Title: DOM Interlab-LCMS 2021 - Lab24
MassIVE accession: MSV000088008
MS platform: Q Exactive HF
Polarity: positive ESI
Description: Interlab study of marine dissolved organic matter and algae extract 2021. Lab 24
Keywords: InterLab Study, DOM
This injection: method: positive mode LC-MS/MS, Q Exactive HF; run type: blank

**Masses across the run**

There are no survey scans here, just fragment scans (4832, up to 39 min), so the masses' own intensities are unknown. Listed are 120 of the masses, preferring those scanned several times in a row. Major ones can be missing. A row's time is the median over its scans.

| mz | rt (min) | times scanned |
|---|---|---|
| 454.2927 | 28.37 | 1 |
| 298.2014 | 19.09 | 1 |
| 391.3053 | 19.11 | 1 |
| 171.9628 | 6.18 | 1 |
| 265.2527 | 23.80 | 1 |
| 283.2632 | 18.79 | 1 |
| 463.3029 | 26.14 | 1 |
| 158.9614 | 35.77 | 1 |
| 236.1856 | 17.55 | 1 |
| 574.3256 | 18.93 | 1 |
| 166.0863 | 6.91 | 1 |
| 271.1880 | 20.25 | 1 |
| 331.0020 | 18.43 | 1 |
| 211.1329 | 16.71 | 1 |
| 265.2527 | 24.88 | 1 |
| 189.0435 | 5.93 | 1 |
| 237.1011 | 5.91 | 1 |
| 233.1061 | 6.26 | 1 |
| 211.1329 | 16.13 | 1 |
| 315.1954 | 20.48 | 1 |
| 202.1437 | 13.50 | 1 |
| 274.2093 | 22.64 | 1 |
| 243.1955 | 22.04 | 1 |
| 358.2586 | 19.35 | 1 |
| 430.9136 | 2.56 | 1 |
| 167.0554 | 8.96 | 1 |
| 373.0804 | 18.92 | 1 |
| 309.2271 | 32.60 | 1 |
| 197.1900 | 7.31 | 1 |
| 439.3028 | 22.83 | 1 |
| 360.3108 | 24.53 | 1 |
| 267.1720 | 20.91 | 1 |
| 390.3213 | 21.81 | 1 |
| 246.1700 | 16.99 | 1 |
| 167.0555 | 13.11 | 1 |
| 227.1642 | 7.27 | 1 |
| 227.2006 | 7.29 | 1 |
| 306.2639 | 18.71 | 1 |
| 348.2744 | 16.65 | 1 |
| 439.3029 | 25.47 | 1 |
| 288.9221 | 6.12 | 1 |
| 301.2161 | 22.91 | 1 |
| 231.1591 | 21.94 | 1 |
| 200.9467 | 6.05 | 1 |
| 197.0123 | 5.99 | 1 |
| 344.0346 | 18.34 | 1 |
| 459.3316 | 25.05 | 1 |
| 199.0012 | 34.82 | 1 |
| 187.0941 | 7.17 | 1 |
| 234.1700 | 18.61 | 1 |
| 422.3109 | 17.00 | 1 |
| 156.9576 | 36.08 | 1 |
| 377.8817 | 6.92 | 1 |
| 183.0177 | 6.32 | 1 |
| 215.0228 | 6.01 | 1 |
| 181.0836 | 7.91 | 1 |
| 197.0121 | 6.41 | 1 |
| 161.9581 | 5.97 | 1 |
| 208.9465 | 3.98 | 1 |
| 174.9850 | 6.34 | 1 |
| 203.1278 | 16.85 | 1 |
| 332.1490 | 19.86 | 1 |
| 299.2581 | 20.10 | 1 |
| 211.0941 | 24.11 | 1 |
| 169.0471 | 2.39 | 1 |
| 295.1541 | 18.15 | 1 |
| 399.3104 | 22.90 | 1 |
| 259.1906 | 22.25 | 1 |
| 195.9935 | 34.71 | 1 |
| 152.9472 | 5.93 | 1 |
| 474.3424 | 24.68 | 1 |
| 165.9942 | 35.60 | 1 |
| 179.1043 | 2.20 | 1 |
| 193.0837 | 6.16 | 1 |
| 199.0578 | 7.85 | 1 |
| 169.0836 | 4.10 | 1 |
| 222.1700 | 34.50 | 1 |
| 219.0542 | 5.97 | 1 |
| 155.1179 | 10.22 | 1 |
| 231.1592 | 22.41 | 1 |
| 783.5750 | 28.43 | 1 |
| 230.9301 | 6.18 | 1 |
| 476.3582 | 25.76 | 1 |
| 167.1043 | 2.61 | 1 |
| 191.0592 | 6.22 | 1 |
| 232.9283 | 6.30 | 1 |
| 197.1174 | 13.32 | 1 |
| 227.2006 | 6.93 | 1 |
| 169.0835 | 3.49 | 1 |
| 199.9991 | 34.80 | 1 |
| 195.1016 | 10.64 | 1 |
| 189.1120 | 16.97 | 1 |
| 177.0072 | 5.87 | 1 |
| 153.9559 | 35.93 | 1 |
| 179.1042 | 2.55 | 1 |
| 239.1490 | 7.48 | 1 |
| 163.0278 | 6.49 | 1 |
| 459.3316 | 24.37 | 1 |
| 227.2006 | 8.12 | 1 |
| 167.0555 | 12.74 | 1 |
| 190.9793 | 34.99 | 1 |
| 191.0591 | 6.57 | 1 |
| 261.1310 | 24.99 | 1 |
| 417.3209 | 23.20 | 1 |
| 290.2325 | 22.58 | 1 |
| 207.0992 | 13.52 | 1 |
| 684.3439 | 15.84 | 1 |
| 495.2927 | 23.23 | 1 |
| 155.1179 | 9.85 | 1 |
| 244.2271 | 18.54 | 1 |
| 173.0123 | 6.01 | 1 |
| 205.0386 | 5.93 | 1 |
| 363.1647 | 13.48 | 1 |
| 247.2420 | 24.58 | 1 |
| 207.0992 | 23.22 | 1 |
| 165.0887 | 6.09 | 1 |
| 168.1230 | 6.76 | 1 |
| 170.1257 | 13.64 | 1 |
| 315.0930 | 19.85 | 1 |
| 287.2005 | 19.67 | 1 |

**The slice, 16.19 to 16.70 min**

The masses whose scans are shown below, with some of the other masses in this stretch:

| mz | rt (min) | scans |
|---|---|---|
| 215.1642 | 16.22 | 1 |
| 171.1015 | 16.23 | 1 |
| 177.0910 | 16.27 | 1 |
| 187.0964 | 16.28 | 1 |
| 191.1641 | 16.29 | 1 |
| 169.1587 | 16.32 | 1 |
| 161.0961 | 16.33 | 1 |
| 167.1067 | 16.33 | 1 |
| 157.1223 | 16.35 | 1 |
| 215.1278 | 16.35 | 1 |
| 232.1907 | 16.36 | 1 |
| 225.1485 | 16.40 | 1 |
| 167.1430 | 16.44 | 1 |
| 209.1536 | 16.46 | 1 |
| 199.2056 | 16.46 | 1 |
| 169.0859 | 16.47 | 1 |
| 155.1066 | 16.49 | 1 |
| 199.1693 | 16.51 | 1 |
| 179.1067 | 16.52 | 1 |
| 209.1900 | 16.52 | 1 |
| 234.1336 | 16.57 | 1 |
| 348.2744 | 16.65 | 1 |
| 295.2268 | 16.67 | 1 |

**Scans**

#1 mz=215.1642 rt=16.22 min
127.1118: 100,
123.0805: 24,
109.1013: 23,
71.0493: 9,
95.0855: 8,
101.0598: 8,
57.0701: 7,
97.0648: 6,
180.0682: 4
C12H23O3+; most likely C12H22O3 as [M+H]+. No structure assigned. Estimated probability 0.92.
Peak formulas, by exact mass: 127.1118: C8H15O+ loss of C4H8O2 | 109.1013: C8H13+ loss of C4H10O3 | 101.0598: C5H9O2+ loss of C7H14O | 97.0648: C6H9O+ loss of C6H14O2 | 95.0855: C7H11+ loss of C5H12O3 | 71.0493: C4H7O+ loss of C8H16O2 | 57.0701: C4H9+ loss of C8H14O3

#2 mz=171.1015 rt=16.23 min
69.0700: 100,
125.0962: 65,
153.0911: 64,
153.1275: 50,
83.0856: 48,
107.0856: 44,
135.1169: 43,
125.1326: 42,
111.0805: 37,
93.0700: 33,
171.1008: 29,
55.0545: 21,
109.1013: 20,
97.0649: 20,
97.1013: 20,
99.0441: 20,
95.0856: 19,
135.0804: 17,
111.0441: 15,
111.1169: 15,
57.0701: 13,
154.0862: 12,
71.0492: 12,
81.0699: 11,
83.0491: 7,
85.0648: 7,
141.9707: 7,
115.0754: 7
C9H15O3+; most likely C9H14O3 as [M+H]+. No structure assigned. Estimated probability 0.94.
Peak formulas, by exact mass: 171.1008: C9H15O3+ (precursor) | 153.0911: C9H13O2+ loss of H2O | 135.0804: C9H11O+ loss of 2 H2O | 125.0962: C8H13O+ loss of CH2O2 | 115.0754: C6H11O2+ loss of C3H4O | 111.0805: C7H11O+ loss of C2H4O2 | 111.0441: C6H7O2+ loss of C3H8O | 109.1013: C8H13+ loss of CH2O3 | 107.0856: C8H11+ loss of CH2O2 + H2O | 99.0441: C5H7O2+ loss of C4H8O | 97.1013: C7H13+ loss of C2H2O3 | 97.0649: C6H9O+ loss of C3H6O2 | 95.0856: C7H11+ loss of C2H4O3 | 93.0700: C7H9+ loss of C2H6O3 | 85.0648: C5H9O+ loss of C4H6O2 | 83.0856: C6H11+ loss of C3H4O3 | 83.0491: C5H7O+ loss of C4H8O2 | 81.0699: C6H9+ loss of C3H6O3 | 71.0492: C4H7O+ loss of C5H8O2 | 69.0700: C5H9+ loss of C4H6O3 | 57.0701: C4H9+ loss of C5H6O3 | 55.0545: C4H7+ loss of C5H8O3

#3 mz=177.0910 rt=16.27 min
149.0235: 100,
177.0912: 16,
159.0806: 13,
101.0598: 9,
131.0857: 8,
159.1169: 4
The ion is C11H13O2+. Some main peaks are unassigned, so the spectrum may be mixed.

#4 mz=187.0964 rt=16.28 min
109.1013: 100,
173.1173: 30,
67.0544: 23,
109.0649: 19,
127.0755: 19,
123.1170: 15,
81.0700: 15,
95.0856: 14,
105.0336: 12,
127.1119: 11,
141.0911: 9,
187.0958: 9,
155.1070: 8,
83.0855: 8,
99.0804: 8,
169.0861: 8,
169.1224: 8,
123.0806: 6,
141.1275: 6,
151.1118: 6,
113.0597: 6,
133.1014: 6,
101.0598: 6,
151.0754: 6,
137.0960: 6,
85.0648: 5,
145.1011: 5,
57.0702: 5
C9H15O4+; most likely C9H14O4 as [M+H]+. No structure assigned. Estimated probability 0.93.
Peak formulas, by exact mass: 187.0958: C9H15O4+ (precursor) | 169.0861: C9H13O3+ loss of H2O | 151.0754: C9H11O2+ loss of 2 H2O | 141.0911: C8H13O2+ loss of CH2O2 | 127.0755: C7H11O2+ loss of C2H4O2 | 123.0806: C8H11O+ loss of CH2O2 + H2O | 113.0597: C6H9O2+ loss of C3H6O2 | 109.1013: C8H13+ loss of CH2O4 | 109.0649: C7H9O+ loss of C2H6O3 | 105.0336: C7H5O+ | 101.0598: C5H9O2+ loss of C4H6O2 | 99.0804: C6H11O+ loss of C3H4O3 | 95.0856: C7H11+ loss of C2H4O4 | 85.0648: C5H9O+ loss of C4H6O3 | 83.0855: C6H11+ loss of C3H4O4 | 81.0700: C6H9+ loss of C3H6O4 | 67.0544: C5H7+ loss of C4H8O4 | 57.0702: C4H9+ loss of C5H6O4

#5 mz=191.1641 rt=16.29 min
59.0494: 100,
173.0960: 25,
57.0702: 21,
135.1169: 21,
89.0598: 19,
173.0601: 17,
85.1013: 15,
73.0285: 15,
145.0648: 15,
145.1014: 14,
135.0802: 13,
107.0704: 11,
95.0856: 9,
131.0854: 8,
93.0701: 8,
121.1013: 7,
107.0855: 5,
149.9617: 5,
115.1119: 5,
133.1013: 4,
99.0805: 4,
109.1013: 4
C10H23O3+; most likely C10H22O3 as [M+H]+. No structure assigned. Estimated probability 0.95. Class: Organooxygen compounds.
Peak formulas, by exact mass: 121.1013: C9H13+ | 115.1119: C7H15O+ loss of C3H8O2 | 109.1013: C8H13+ | 107.0855: C8H11+ | 107.0704: C4H11O3+ loss of C6H12 | 99.0805: C6H11O+ | 95.0856: C7H11+ | 93.0701: C7H9+ | 89.0598: C4H9O2+ loss of C6H14O | 85.1013: C6H13+ loss of C4H10O3 | 73.0285: C3H5O2+ | 59.0494: C3H7O+ loss of C7H16O2 | 57.0702: C4H9+ loss of C6H14O3

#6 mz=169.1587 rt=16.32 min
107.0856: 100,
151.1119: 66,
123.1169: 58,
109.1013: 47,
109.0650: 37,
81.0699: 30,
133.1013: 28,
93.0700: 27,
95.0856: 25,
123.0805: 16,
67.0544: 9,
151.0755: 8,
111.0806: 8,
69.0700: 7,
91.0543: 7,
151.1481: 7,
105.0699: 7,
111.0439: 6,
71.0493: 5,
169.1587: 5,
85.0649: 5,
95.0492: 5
C11H21O+; most likely C11H20O as [M+H]+. No structure assigned. Estimated probability 0.90.
Peak formulas, by exact mass: 169.1587: C11H21O+ (precursor) | 151.1481: C11H19+ loss of H2O | 123.1169: C9H15+ loss of C2H6O | 111.0806: C7H11O+ loss of C4H10 | 109.1013: C8H13+ loss of C3H8O | 107.0856: C8H11+ | 95.0856: C7H11+ loss of C4H10O | 85.0649: C5H9O+ loss of C6H12 | 81.0699: C6H9+ loss of C5H12O | 71.0493: C4H7O+ loss of C7H14 | 69.0700: C5H9+ loss of C6H12O | 67.0544: C5H7+ loss of C6H14O

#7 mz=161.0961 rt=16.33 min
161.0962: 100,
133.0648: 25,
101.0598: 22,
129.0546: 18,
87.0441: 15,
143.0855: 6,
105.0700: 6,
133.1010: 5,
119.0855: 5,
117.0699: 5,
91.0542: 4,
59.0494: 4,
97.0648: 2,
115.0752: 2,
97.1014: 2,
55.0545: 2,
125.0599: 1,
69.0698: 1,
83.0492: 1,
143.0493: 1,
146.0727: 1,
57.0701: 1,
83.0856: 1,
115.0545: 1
The ion is C11H13O+. Estimated probability 0.94.
Peak formulas, by exact mass: 161.0962: C11H13O+ (precursor) | 143.0855: C11H11+ loss of H2O | 133.1010: C10H13+ loss of CO | 133.0648: C9H9O+ loss of C2H4 | 119.0855: C9H11+ loss of C2H2O | 117.0699: C9H9+ loss of C2H4O | 115.0545: C9H7+ loss of C2H6O | 105.0700: C8H9+ loss of C3H4O | 97.0648: C6H9O+ loss of C5H4 | 91.0542: C7H7+ loss of C4H6O | 83.0492: C5H7O+ loss of C6H6 | 69.0698: C5H9+ loss of C6H4O | 59.0494: C3H7O+ loss of C8H6 | 57.0701: C4H9+ loss of C7H4O | 55.0545: C4H7+ loss of C7H6O

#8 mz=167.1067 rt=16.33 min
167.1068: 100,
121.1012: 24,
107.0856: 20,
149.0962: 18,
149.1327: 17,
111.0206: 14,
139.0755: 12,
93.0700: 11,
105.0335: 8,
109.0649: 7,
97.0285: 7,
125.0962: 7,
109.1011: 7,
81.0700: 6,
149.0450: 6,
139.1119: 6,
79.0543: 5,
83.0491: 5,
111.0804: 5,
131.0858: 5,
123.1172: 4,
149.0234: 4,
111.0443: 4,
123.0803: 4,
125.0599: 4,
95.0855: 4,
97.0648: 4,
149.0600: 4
The ion is C10H15O2+. Estimated probability 1.00.
Peak formulas, by exact mass: 167.1068: C10H15O2+ (precursor) | 149.0962: C10H13O+ loss of H2O | 139.1119: C9H15O+ loss of CO | 139.0755: C8H11O2+ loss of C2H4 | 131.0858: C10H11+ loss of 2 H2O | 125.0962: C8H13O+ loss of C2H2O | 125.0599: C7H9O2+ loss of C3H6 | 123.1172: C9H15+ loss of CO2 | 123.0803: C8H11O+ loss of C2H4O | 121.1012: C9H13+ loss of CH2O2 | 111.0804: C7H11O+ loss of C3H4O | 111.0443: C6H7O2+ loss of C4H8 | 109.1011: C8H13+ loss of C2H2O2 | 109.0649: C7H9O+ loss of C3H6O | 107.0856: C8H11+ loss of C2H4O2 | 105.0335: C7H5O+ | 97.0648: C6H9O+ loss of C4H6O | 97.0285: C5H5O2+ loss of C5H10 | 95.0855: C7H11+ loss of C3H4O2 | 93.0700: C7H9+ loss of C3H6O2 | 83.0491: C5H7O+ loss of C5H8O | 81.0700: C6H9+ loss of C4H6O2 | 79.0543: C6H7+ loss of C4H8O2

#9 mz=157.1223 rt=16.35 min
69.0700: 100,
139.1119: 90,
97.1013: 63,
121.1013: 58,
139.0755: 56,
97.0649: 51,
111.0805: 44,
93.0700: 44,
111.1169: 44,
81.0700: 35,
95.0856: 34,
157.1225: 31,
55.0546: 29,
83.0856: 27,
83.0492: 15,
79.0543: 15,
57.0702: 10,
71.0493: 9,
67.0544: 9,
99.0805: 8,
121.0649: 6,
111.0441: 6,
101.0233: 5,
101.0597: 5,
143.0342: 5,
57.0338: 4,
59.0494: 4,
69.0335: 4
C9H17O2+; most likely C9H16O2 as [M+H]+. No structure assigned. Estimated probability 0.93. Class: Lactones.
Ranked candidates for C9H16O2 [M+H]+: Delta-nonalactone, CCCCC1CCCC(=O)O1: 0.10 | Allyl hexanoate, C=CCOC(=O)CCCCC: 0.08 | Hept-trans-2-en-1-yl acetate, CCCCC=CCOC(C)=O: 0.06 | 8-ethyloxocan-2-one, CCC1CCCCCC(=O)O1: 0.06 | -Nonanolactone, CCCCCC1CCC(=O)O1: 0.05 | not listed: 0.65
Peak formulas, by exact mass: 157.1225: C9H17O2+ (precursor) | 139.1119: C9H15O+ loss of H2O | 121.1013: C9H13+ loss of 2 H2O | 111.1169: C8H15+ loss of CH2O2 | 111.0805: C7H11O+ loss of C2H6O | 101.0597: C5H9O2+ loss of C4H8 | 99.0805: C6H11O+ loss of C3H6O | 97.1013: C7H13+ loss of C2H4O2 | 97.0649: C6H9O+ loss of C3H8O | 95.0856: C7H11+ loss of C2H6O2 | 93.0700: C7H9+ | 83.0856: C6H11+ loss of C3H6O2 | 83.0492: C5H7O+ loss of C4H10O | 81.0700: C6H9+ loss of C3H8O2 | 79.0543: C6H7+ | 71.0493: C4H7O+ loss of C5H10O | 69.0700: C5H9+ loss of C4H8O2 | 69.0335: C4H5O+ loss of C5H12O | 67.0544: C5H7+ loss of C4H10O2 | 59.0494: C3H7O+ loss of C6H10O | 57.0702: C4H9+ loss of C5H8O2 | 57.0338: C3H5O+ loss of C6H12O | 55.0546: C4H7+ loss of C5H10O2

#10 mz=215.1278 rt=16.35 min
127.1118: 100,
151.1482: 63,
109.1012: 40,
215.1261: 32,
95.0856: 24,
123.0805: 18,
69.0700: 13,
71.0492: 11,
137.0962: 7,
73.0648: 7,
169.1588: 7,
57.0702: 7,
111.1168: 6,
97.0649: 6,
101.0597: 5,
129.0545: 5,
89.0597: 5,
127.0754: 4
The ion is C11H19O4+. Estimated probability 0.96.
Peak formulas, by exact mass: 215.1261: C11H19O4+ (precursor) | 137.0962: C9H13O+ loss of C2H6O3 | 129.0545: C6H9O3+ loss of C5H10O | 127.1118: C8H15O+ loss of C3H4O3 | 127.0754: C7H11O2+ loss of C4H8O2 | 123.0805: C8H11O+ loss of C3H8O3 | 111.1168: C8H15+ loss of C3H4O4 | 109.1012: C8H13+ loss of C3H6O4 | 101.0597: C5H9O2+ loss of C6H10O2 | 97.0649: C6H9O+ loss of C5H10O3 | 95.0856: C7H11+ loss of C4H8O4 | 89.0597: C4H9O2+ loss of C7H10O2 | 73.0648: C4H9O+ loss of C7H10O3 | 71.0492: C4H7O+ loss of C7H12O3 | 69.0700: C5H9+ loss of C6H10O4 | 57.0702: C4H9+ loss of C7H10O4

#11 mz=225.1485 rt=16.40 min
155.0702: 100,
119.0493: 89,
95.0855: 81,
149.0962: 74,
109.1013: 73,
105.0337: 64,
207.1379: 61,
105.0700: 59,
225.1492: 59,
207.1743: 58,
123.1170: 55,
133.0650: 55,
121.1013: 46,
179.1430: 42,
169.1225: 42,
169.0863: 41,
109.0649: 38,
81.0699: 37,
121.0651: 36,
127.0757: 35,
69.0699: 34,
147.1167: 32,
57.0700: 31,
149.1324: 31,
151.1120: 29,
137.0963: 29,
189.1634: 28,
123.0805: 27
The ion is C13H21O3+. Estimated probability 1.00.
Peak formulas, by exact mass: 225.1492: C13H21O3+ (precursor) | 207.1379: C13H19O2+ loss of H2O | 179.1430: C12H19O+ loss of CH2O2 | 169.1225: C10H17O2+ loss of C3H4O | 169.0863: C9H13O3+ loss of C4H8 | 155.0702: C8H11O3+ loss of C5H10 | 151.1120: C10H15O+ loss of C3H6O2 | 149.1324: C11H17+ loss of C2H4O3 | 149.0962: C10H13O+ loss of C3H8O2 | 147.1167: C11H15+ loss of C2H6O3 | 137.0963: C9H13O+ loss of C4H8O2 | 127.0757: C7H11O2+ loss of C6H10O | 123.1170: C9H15+ loss of C4H6O3 | 123.0805: C8H11O+ loss of C5H10O2 | 121.1013: C9H13+ loss of C4H8O3 | 121.0651: C8H9O+ loss of C5H12O2 | 119.0493: C8H7O+ | 109.1013: C8H13+ loss of C5H8O3 | 109.0649: C7H9O+ loss of C6H12O2 | 105.0700: C8H9+ loss of C5H12O3 | 105.0337: C7H5O+ | 95.0855: C7H11+ loss of C6H10O3 | 81.0699: C6H9+ loss of C7H12O3 | 69.0699: C5H9+ loss of C8H12O3 | 57.0700: C4H9+ loss of C9H12O3

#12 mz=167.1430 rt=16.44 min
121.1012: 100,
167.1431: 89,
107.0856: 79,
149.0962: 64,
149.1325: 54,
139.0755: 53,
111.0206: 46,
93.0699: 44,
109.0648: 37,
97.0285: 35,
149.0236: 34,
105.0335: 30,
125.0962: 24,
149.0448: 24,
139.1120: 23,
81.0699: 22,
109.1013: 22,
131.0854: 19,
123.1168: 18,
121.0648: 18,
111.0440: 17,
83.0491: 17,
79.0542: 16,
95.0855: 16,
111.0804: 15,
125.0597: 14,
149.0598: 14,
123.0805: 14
The ion is C11H19O+. Estimated probability 1.00.
Peak formulas, by exact mass: 167.1431: C11H19O+ (precursor) | 149.1325: C11H17+ loss of H2O | 139.1120: C9H15O+ loss of C2H4 | 125.0962: C8H13O+ loss of C3H6 | 123.1168: C9H15+ loss of C2H4O | 123.0805: C8H11O+ loss of C3H8 | 121.1012: C9H13+ loss of C2H6O | 111.0804: C7H11O+ loss of C4H8 | 109.1013: C8H13+ loss of C3H6O | 109.0648: C7H9O+ loss of C4H10 | 107.0856: C8H11+ loss of C3H8O | 95.0855: C7H11+ loss of C4H8O | 93.0699: C7H9+ loss of C4H10O | 83.0491: C5H7O+ loss of C6H12 | 81.0699: C6H9+ loss of C5H10O | 79.0542: C6H7+ loss of C5H12O

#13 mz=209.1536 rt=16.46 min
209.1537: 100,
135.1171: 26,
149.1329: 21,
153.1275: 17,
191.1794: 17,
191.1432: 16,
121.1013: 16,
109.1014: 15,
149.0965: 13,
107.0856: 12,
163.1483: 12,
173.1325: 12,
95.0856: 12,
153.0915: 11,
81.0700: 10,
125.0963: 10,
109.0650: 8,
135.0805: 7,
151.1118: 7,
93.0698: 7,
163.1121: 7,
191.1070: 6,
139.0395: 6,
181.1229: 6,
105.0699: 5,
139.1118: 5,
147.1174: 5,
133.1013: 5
The ion is C13H21O2+. Estimated probability 1.00.
Peak formulas, by exact mass: 209.1537: C13H21O2+ (precursor) | 191.1432: C13H19O+ loss of H2O | 181.1229: C11H17O2+ loss of C2H4 | 173.1325: C13H17+ loss of 2 H2O | 163.1483: C12H19+ loss of CH2O2 | 163.1121: C11H15O+ loss of C2H6O | 153.1275: C10H17O+ loss of C3H4O | 153.0915: C9H13O2+ loss of C4H8 | 151.1118: C10H15O+ loss of C3H6O | 149.1329: C11H17+ loss of C2H4O2 | 149.0965: C10H13O+ loss of C3H8O | 147.1174: C11H15+ loss of C2H6O2 | 139.1118: C9H15O+ loss of C4H6O | 135.1171: C10H15+ loss of C3H6O2 | 135.0805: C9H11O+ loss of C4H10O | 133.1013: C10H13+ loss of C3H8O2 | 125.0963: C8H13O+ loss of C5H8O | 121.1013: C9H13+ loss of C4H8O2 | 109.1014: C8H13+ loss of C5H8O2 | 109.0650: C7H9O+ loss of C6H12O | 107.0856: C8H11+ loss of C5H10O2 | 105.0699: C8H9+ loss of C5H12O2 | 95.0856: C7H11+ loss of C6H10O2 | 93.0698: C7H9+ loss of C6H12O2 | 81.0700: C6H9+ loss of C7H12O2

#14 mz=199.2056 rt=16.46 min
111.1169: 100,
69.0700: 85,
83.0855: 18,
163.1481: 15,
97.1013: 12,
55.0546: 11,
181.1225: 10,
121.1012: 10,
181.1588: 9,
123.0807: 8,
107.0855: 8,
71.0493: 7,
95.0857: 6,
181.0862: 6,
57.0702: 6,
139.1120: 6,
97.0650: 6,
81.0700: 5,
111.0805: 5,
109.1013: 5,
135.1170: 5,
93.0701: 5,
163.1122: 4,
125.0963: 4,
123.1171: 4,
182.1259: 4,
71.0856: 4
C13H27O+; most likely C13H26O as [M+H]+. No structure assigned. Estimated probability 0.96.
Peak formulas, by exact mass: 111.1169: C8H15+ loss of C5H12O | 109.1013: C8H13+ | 97.1013: C7H13+ loss of C6H14O | 95.0857: C7H11+ | 83.0855: C6H11+ loss of C7H16O | 81.0700: C6H9+ | 71.0856: C5H11+ loss of C8H16O | 71.0493: C4H7O+ loss of C9H20 | 69.0700: C5H9+ loss of C8H18O | 57.0702: C4H9+ loss of C9H18O | 55.0546: C4H7+ loss of C9H20O

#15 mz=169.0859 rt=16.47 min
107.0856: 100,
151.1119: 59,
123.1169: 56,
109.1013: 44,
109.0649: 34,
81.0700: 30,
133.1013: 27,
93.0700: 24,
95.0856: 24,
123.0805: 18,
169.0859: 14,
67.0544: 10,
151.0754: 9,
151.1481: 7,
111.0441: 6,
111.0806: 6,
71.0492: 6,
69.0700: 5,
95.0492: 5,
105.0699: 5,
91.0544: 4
C9H13O3+; most likely C9H12O3 as [M+H]+. No structure assigned. Estimated probability 0.93.
Peak formulas, by exact mass: 169.0859: C9H13O3+ (precursor) | 151.0754: C9H11O2+ loss of H2O | 123.0805: C8H11O+ loss of CH2O2 | 111.0806: C7H11O+ loss of C2H2O2 | 111.0441: C6H7O2+ loss of C3H6O | 109.0649: C7H9O+ loss of C2H4O2 | 107.0856: C8H11+ loss of CH2O3 | 105.0699: C8H9+ loss of CH2O2 + H2O | 95.0856: C7H11+ loss of C2H2O3 | 95.0492: C6H7O+ loss of C3H6O2 | 93.0700: C7H9+ loss of C2H4O3 | 91.0544: C7H7+ loss of C2H6O3 | 81.0700: C6H9+ loss of C3H4O3 | 71.0492: C4H7O+ loss of C5H6O2 | 69.0700: C5H9+ loss of C4H4O3 | 67.0544: C5H7+ loss of C4H6O3

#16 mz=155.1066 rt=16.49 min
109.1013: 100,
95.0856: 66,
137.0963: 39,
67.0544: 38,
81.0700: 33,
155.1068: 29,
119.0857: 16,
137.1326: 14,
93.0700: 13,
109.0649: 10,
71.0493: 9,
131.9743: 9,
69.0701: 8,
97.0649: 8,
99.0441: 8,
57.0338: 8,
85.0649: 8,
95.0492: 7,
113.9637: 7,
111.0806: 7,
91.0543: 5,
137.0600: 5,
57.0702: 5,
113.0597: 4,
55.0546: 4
The ion is C9H15O2+. Estimated probability 1.00.
Peak formulas, by exact mass: 155.1068: C9H15O2+ (precursor) | 137.0963: C9H13O+ loss of H2O | 119.0857: C9H11+ loss of 2 H2O | 113.0597: C6H9O2+ loss of C3H6 | 111.0806: C7H11O+ loss of C2H4O | 109.1013: C8H13+ loss of CH2O2 | 109.0649: C7H9O+ loss of C2H6O | 99.0441: C5H7O2+ loss of C4H8 | 97.0649: C6H9O+ loss of C3H6O | 95.0856: C7H11+ loss of C2H4O2 | 95.0492: C6H7O+ loss of C3H8O | 93.0700: C7H9+ loss of C2H6O2 | 91.0543: C7H7+ | 85.0649: C5H9O+ loss of C4H6O | 81.0700: C6H9+ loss of C3H6O2 | 71.0493: C4H7O+ loss of C5H8O | 69.0701: C5H9+ loss of C4H6O2 | 67.0544: C5H7+ loss of C4H8O2 | 57.0702: C4H9+ loss of C5H6O2 | 57.0338: C3H5O+ loss of C6H10O | 55.0546: C4H7+ loss of C5H8O2

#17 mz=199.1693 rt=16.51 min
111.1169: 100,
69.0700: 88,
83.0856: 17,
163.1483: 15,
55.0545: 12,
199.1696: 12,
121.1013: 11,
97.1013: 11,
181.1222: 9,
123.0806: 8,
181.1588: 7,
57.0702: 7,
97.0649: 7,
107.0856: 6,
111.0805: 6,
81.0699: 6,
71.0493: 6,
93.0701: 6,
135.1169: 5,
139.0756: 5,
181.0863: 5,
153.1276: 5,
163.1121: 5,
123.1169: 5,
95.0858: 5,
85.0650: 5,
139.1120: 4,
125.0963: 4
C12H23O2+; most likely C12H22O2 as [M+H]+. No structure assigned. Estimated probability 0.70.
Peak formulas, by exact mass: 199.1696: C12H23O2+ (precursor) | 181.1588: C12H21O+ loss of H2O | 163.1483: C12H19+ loss of 2 H2O | 153.1276: C10H17O+ loss of C2H6O | 139.1120: C9H15O+ loss of C3H8O | 135.1169: C10H15+ | 125.0963: C8H13O+ loss of C4H10O | 123.1169: C9H15+ loss of C3H8O2 | 121.1013: C9H13+ | 111.1169: C8H15+ loss of C4H8O2 | 111.0805: C7H11O+ loss of C5H12O | 107.0856: C8H11+ | 97.1013: C7H13+ loss of C5H10O2 | 97.0649: C6H9O+ loss of C6H14O | 95.0858: C7H11+ loss of C5H12O2 | 93.0701: C7H9+ | 85.0650: C5H9O+ loss of C7H14O | 83.0856: C6H11+ loss of C6H12O2 | 81.0699: C6H9+ loss of C6H14O2 | 71.0493: C4H7O+ loss of C8H16O | 69.0700: C5H9+ loss of C7H14O2 | 57.0702: C4H9+ loss of C8H14O2 | 55.0545: C4H7+ loss of C8H16O2

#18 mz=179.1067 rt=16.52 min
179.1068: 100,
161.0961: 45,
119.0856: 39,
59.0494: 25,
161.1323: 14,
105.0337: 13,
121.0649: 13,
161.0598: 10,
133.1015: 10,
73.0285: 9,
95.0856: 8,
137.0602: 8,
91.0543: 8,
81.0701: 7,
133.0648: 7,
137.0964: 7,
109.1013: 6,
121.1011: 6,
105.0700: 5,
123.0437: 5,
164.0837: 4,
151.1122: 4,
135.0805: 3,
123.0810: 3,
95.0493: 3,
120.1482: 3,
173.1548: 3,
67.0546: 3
The ion is C11H15O2+. Estimated probability 1.00.
Peak formulas, by exact mass: 179.1068: C11H15O2+ (precursor) | 161.0961: C11H13O+ loss of H2O | 151.1122: C10H15O+ loss of CO | 137.0964: C9H13O+ loss of C2H2O | 137.0602: C8H9O2+ loss of C3H6 | 135.0805: C9H11O+ loss of C2H4O | 133.1015: C10H13+ loss of CH2O2 | 133.0648: C9H9O+ loss of C2H6O | 123.0810: C8H11O+ loss of C3H4O | 123.0437: C7H7O2+ loss of C4H8 | 121.1011: C9H13+ loss of C2H2O2 | 121.0649: C8H9O+ loss of C3H6O | 119.0856: C9H11+ loss of C2H4O2 | 109.1013: C8H13+ loss of C3H2O2 | 105.0700: C8H9+ loss of C3H6O2 | 105.0337: C7H5O+ loss of C4H10O | 95.0856: C7H11+ loss of C4H4O2 | 95.0493: C6H7O+ loss of C5H8O | 91.0543: C7H7+ loss of C4H8O2 | 81.0701: C6H9+ loss of C5H6O2 | 73.0285: C3H5O2+ loss of C8H10 | 67.0546: C5H7+ loss of C6H8O2 | 59.0494: C3H7O+ loss of C8H8O

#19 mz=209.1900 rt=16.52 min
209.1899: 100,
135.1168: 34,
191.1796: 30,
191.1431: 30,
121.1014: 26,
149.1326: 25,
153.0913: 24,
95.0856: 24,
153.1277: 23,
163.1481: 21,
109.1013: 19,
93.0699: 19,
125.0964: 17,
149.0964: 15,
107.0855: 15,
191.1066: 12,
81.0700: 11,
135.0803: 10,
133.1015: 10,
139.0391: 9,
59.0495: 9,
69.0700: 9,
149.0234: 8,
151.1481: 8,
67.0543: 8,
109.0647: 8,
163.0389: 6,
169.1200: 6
The ion is C14H25O+. Estimated probability 1.00.
Peak formulas, by exact mass: 209.1899: C14H25O+ (precursor) | 191.1796: C14H23+ loss of H2O | 163.1481: C12H19+ loss of C2H6O | 153.1277: C10H17O+ loss of C4H8 | 151.1481: C11H19+ loss of C3H6O | 149.1326: C11H17+ loss of C3H8O | 135.1168: C10H15+ loss of C4H10O | 125.0964: C8H13O+ loss of C6H12 | 121.1014: C9H13+ loss of C5H12O | 109.1013: C8H13+ loss of C6H12O | 109.0647: C7H9O+ loss of C7H16 | 107.0855: C8H11+ loss of C6H14O | 95.0856: C7H11+ loss of C7H14O | 93.0699: C7H9+ loss of C7H16O | 81.0700: C6H9+ loss of C8H16O | 69.0700: C5H9+ loss of C9H16O | 67.0543: C5H7+ loss of C9H18O | 59.0495: C3H7O+ loss of C11H18

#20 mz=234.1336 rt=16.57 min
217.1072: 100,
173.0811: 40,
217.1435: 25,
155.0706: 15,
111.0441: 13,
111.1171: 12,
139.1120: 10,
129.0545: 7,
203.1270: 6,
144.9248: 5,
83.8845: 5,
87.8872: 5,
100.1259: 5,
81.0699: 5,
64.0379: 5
Likely Lactone G (AA-DEG), O=C1CCCCC(=O)OCCOCCO1 or a close isomer (C10H16O5, [M+NH4]+). Estimated probability 0.89.
Ranked candidates for C10H16O5 [M+NH4]+: Lactone G (AA-DEG), O=C1CCCCC(=O)OCCOCCO1: 0.43 | not listed: 0.57
Peak formulas, by exact mass: 217.1072: C10H17O5+ loss of NH3 | 173.0811: C8H13O4+ loss of C2H7NO | 155.0706: C8H11O3+ | 139.1120: C9H15O+ loss of CH5NO4 | 129.0545: C6H9O3+ loss of C4H11NO2 | 111.1171: C8H15+ loss of C2H5NO5 | 111.0441: C6H7O2+ | 81.0699: C6H9+ loss of C4H11NO5

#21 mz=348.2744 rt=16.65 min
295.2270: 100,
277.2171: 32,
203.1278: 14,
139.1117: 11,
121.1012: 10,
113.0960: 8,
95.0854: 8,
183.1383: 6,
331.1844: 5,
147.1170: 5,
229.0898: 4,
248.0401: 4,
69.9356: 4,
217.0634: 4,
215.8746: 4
C18H38NO5+; most likely C18H34O5 as [M+NH4]+. No structure assigned. Estimated probability 0.93. Class: Fatty Acyls.
Peak formulas, by exact mass: 295.2270: C18H31O3+ loss of 2 H2O + NH3 | 277.2171: C18H29O2+ | 203.1278: C10H19O4+ loss of C8H19NO | 183.1383: C11H19O2+ | 147.1170: C11H15+ | 139.1117: C9H15O+ | 121.1012: C9H13+ | 113.0960: C7H13O+ | 95.0854: C7H11+

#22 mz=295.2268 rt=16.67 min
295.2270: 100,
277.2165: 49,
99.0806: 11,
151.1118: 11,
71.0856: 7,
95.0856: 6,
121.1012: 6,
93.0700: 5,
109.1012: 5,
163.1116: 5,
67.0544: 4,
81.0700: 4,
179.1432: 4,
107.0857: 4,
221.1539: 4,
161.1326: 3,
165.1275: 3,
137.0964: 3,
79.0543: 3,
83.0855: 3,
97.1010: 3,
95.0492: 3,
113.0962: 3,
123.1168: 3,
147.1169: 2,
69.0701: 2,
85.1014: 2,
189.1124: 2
The ion is C18H31O3+. Estimated probability 1.00. Class: Fatty Acyls.
Peak formulas, by exact mass: 295.2270: C18H31O3+ (precursor) | 277.2165: C18H29O2+ loss of H2O | 221.1539: C14H21O2+ loss of C4H10O | 179.1432: C12H19O+ loss of C6H12O2 | 165.1275: C11H17O+ loss of C7H14O2 | 163.1116: C11H15O+ loss of C7H16O2 | 161.1326: C12H17+ loss of C6H14O3 | 151.1118: C10H15O+ loss of C8H16O2 | 147.1169: C11H15+ loss of C7H16O3 | 137.0964: C9H13O+ loss of C9H18O2 | 123.1168: C9H15+ loss of C9H16O3 | 121.1012: C9H13+ loss of C9H18O3 | 113.0962: C7H13O+ loss of C11H18O2 | 109.1012: C8H13+ loss of C10H18O3 | 107.0857: C8H11+ loss of C10H20O3 | 99.0806: C6H11O+ loss of C12H20O2 | 97.1010: C7H13+ loss of C11H18O3 | 95.0856: C7H11+ | 95.0492: C6H7O+ | 93.0700: C7H9+ | 85.1014: C6H13+ | 83.0855: C6H11+ | 81.0700: C6H9+ | 79.0543: C6H7+ | 71.0856: C5H11+ | 69.0701: C5H9+ | 67.0544: C5H7+

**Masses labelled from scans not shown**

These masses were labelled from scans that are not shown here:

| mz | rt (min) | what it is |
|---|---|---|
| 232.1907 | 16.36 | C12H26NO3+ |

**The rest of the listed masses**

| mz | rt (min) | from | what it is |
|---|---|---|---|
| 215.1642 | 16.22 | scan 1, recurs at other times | probably C12H22O3 [M+H]+ (perhaps background, or a peak's tail) |
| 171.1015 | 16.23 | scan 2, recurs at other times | probably C9H14O3 [M+H]+ (perhaps background, or a peak's tail) |
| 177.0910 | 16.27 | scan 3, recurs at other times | probably C11H13O2+ (the spectrum may be mixed) (perhaps background, or a peak's tail) |
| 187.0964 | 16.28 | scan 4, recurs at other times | probably C9H14O4 [M+H]+ (perhaps background, or a peak's tail) |
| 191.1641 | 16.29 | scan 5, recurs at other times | probably C10H22O3 [M+H]+ (perhaps background, or a peak's tail) |
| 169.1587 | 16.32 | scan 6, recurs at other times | probably C11H20O [M+H]+ (perhaps background, or a peak's tail) |
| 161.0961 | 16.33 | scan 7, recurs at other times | C11H13O+ (perhaps background, or a peak's tail) |
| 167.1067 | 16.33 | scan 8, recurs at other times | C10H15O2+ (perhaps background, or a peak's tail) |
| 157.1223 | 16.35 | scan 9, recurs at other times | probably C9H16O2 [M+H]+ (perhaps background, or a peak's tail) |
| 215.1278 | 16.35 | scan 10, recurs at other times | C11H19O4+ (perhaps background, or a peak's tail) |
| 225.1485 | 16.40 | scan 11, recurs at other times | C13H21O3+ (perhaps background, or a peak's tail) |
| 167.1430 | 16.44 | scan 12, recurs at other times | C11H19O+ (perhaps background, or a peak's tail) |
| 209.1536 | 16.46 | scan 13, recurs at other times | C13H21O2+ (perhaps background, or a peak's tail) |
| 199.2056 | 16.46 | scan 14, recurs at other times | probably C13H26O [M+H]+ (perhaps background, or a peak's tail) |
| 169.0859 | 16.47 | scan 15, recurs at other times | probably C9H12O3 [M+H]+ (perhaps background, or a peak's tail) |
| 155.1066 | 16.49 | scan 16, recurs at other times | C9H15O2+ (perhaps background, or a peak's tail) |
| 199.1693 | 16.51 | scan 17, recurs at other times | probably C12H22O2 [M+H]+ (perhaps background, or a peak's tail) |
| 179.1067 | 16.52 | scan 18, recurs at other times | C11H15O2+ (perhaps background, or a peak's tail) |
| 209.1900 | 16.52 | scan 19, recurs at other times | C14H25O+ (perhaps background, or a peak's tail) |
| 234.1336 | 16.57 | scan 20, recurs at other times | likely Lactone G (AA-DEG) or an isomer, C10H16O5 [M+NH4]+, usually a lab contaminant (perhaps background, or a peak's tail) |
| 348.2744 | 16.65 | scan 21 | probably C18H34O5 [M+NH4]+ |
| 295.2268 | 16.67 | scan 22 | C18H31O3+ |